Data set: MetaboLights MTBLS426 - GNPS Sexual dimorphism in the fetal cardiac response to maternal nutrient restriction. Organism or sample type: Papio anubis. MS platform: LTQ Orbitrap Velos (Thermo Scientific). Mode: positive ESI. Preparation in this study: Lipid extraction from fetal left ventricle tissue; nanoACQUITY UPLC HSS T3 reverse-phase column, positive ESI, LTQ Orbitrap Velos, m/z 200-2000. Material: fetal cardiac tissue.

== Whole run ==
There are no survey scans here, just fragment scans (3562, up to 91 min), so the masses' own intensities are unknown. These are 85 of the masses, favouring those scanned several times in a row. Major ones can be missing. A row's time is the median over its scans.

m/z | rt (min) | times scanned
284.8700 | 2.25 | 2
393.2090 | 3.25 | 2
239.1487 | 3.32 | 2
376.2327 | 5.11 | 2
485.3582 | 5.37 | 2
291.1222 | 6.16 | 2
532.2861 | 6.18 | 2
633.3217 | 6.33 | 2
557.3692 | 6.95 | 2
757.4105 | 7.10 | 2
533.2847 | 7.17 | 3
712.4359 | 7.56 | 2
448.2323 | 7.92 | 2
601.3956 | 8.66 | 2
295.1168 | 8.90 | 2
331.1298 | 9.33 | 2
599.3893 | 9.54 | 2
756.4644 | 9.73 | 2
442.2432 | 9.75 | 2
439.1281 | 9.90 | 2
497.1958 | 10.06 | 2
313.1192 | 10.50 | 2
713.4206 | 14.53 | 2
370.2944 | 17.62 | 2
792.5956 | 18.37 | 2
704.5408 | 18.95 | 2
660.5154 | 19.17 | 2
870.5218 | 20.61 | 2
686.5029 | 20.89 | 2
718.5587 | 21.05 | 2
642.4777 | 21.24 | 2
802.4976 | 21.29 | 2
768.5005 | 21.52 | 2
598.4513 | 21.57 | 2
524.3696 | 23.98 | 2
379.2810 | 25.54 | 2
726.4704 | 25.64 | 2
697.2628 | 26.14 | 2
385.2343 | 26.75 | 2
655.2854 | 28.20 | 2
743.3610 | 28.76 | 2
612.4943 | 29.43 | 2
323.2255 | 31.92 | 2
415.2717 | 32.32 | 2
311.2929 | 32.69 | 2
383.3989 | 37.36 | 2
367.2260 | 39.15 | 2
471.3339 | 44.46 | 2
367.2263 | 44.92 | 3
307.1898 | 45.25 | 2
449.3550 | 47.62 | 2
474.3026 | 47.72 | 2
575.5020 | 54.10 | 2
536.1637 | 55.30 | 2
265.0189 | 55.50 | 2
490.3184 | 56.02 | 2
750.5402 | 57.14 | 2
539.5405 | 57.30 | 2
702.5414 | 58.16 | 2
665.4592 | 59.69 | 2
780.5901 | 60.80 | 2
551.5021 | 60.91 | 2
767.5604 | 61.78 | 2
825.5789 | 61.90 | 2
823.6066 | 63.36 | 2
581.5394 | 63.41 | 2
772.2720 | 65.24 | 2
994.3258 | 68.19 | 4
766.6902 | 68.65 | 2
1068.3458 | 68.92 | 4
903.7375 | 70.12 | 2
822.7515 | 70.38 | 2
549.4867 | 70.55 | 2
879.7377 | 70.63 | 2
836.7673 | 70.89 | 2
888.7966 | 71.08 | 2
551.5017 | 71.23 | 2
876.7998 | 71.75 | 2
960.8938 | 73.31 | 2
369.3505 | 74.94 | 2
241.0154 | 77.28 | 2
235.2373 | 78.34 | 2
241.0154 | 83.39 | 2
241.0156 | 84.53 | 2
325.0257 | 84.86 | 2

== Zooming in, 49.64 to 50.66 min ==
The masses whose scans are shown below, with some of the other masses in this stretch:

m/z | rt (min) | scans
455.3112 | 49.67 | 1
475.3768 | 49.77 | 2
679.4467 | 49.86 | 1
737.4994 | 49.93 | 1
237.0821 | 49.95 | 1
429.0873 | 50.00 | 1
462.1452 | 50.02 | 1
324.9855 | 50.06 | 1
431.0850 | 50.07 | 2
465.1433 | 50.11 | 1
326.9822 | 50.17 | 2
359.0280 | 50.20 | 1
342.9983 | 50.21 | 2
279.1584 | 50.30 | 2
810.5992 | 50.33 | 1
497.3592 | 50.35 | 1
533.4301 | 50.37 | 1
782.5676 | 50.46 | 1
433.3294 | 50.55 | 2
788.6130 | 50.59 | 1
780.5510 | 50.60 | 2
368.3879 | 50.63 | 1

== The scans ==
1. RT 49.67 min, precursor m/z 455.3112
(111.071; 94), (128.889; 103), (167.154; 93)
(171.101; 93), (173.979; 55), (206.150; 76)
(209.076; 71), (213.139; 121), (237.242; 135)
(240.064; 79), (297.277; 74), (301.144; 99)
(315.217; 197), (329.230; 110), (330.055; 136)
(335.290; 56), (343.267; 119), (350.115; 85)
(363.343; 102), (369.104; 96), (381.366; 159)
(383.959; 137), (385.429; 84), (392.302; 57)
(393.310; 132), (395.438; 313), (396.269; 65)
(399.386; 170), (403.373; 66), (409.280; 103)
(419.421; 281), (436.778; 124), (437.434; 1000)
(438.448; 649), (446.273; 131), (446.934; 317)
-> Low-mass fragments fit 171.101 C9H15O3+, 167.154 C10H19N2+. No confident formula. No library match.

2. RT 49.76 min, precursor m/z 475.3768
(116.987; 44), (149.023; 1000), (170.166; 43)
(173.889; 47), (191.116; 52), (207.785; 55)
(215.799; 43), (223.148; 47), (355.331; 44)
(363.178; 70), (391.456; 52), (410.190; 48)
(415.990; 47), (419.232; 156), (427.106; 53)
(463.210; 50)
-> Tentative composition C30H51O4+. (p = 0.70).
Assigned peaks: 149.023 C8H5O3+; 223.148 C17H19+
Chance of each structure for C30H50O4 [M+H]+: 16% Diundecyl phthalate, CCCCCCCCCCCOC(=O)c1ccccc1C(=O)OCCCCCCCCCCC; 4% bis(9-methyldecyl) benzene-1,2-dicarboxylate, CC(C)CCCCCCCCOC(=O)c1ccccc1C(=O)OCCCCCCCCC(C)C; 80% other

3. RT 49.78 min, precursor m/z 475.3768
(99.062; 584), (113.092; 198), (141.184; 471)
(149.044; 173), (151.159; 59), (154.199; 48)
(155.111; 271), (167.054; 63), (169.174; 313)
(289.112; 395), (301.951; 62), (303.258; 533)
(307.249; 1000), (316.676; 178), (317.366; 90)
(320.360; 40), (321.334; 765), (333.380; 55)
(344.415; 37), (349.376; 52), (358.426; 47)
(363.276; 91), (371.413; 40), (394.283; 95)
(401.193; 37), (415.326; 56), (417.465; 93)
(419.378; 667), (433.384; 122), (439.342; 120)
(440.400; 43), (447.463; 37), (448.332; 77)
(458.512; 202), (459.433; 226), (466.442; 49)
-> Tentative composition C30H51O4+. A better scan would help confirm this. Much of the strong signal is not assigned to this ion.

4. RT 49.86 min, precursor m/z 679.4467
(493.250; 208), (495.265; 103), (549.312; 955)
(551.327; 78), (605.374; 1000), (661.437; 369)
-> Losses from the precursor: H2O to 661.437. Tentative formulas, best first: C42H64O5P+, score 0.45; C32H63N4O11+, score 0.15. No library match.

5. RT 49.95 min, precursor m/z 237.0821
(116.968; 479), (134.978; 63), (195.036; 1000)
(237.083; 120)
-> Likely inorganic or metal-containing ion. (p = 0.93)

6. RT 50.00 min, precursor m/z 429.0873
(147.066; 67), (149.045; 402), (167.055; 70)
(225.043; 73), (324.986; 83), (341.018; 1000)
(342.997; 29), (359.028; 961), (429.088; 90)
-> Likely siloxane background ion. (p = 0.95)

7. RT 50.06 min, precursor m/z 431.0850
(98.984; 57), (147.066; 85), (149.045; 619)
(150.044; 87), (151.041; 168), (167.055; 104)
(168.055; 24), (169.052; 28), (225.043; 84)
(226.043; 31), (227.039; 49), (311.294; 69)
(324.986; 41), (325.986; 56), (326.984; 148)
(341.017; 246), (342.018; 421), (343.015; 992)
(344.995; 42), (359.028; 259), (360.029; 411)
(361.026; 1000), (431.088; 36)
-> Likely metal adduct ion. (p = 0.54)

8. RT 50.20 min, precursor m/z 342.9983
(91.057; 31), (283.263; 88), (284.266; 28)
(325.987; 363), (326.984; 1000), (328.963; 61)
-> Likely inorganic or metal-containing ion. (p = 0.65)

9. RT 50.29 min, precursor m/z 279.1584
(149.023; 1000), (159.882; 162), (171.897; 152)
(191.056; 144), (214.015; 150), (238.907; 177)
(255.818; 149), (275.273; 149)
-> Likely formula C16H22O4 ([M+H]+, ion C16H23O4+).

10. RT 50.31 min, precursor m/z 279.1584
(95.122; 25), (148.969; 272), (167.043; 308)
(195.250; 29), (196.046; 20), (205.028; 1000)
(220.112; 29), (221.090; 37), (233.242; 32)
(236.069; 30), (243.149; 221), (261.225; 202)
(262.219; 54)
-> The ion is C16H23O4+. A better scan would help confirm this. Much of the strong signal is not assigned to this ion.

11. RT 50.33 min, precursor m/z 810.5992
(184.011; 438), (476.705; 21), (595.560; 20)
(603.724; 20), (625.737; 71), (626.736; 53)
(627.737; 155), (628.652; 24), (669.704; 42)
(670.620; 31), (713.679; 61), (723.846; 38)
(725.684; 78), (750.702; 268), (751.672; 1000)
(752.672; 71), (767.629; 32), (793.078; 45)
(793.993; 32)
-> Tentative composition C46H85NO8P+. Much of the strong signal is not assigned to this ion.

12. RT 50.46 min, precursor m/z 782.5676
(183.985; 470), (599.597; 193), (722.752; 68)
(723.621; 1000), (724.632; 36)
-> Tentative composition C44H81NO8P+. Much of the strong signal is not assigned to this ion.

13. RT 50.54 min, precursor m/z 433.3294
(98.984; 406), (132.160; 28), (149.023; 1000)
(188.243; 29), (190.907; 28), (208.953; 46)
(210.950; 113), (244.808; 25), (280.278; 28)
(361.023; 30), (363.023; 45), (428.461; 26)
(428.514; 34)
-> Tentative composition C27H45O4+. (p = 0.58).
Assigned peaks: 149.023 C8H5O3+
Chance of each structure for C27H44O4 [M+H]+: 16% 2-O-decyl 1-O-nonyl benzene-1,2-dicarboxylate, CCCCCCCCCCOC(=O)c1ccccc1C(=O)OCCCCCCCCC; 84% other

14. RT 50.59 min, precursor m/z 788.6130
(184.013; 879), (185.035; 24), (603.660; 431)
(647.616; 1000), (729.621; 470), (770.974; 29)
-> Tentative composition C44H87NO8P+.

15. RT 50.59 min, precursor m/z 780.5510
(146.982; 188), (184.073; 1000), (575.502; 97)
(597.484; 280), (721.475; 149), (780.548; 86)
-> Tentative composition C42H80NNaO8P+. (p = 0.62). Likely class: Glycerophospholipids.
Assigned peaks: 146.982 C2H5NaO4P+; 721.475 C39H71NaO8P+; 780.548 C42H80NNaO8P+ (precursor)

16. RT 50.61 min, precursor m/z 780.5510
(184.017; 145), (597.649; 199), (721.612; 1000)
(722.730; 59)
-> Tentative composition C44H79NO8P+. Much of the strong signal is not assigned to this ion.

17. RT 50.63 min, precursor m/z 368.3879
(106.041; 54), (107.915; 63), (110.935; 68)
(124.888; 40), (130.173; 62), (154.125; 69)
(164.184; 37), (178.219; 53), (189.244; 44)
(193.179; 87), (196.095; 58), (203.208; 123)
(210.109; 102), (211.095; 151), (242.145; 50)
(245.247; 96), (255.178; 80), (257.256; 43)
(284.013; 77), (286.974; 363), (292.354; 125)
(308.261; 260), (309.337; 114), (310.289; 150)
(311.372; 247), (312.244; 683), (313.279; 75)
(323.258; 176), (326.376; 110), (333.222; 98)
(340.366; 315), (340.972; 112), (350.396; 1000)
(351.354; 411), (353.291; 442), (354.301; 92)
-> Tentative composition C24H50NO+. Much of the strong signal is not assigned to this ion.

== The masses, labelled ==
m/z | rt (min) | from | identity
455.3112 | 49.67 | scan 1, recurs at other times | not assigned (perhaps background, or a peak's tail)
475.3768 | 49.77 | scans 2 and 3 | tentatively C30H51O4+
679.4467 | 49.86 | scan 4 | not assigned
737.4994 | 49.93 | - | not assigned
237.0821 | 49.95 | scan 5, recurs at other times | probably an inorganic or metal-containing ion (perhaps background, or a peak's tail)
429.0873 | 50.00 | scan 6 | probably a siloxane background ion
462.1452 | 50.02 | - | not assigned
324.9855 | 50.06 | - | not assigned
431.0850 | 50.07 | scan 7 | probably a metal adduct ion
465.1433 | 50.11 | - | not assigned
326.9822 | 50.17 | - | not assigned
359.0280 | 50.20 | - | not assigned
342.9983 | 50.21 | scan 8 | probably an inorganic or metal-containing ion
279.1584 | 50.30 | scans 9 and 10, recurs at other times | probably C16H22O4 [M+H]+ (perhaps background, or a peak's tail)
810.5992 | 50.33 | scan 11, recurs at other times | tentatively C46H85NO8P+ (the spectrum may be mixed) (perhaps background, or a peak's tail)
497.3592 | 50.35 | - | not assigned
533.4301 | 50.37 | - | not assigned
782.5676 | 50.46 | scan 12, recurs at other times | tentatively C44H81NO8P+ (the spectrum may be mixed) (perhaps background, or a peak's tail)
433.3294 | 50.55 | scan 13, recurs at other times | tentatively C27H45O4+ (perhaps background, or a peak's tail)
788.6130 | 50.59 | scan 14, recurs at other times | tentatively C44H87NO8P+ (perhaps background, or a peak's tail)
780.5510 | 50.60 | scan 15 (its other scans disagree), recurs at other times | tentatively C42H80NNaO8P+ (perhaps background, or a peak's tail)
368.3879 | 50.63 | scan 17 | tentatively C24H50NO+ (the spectrum may be mixed)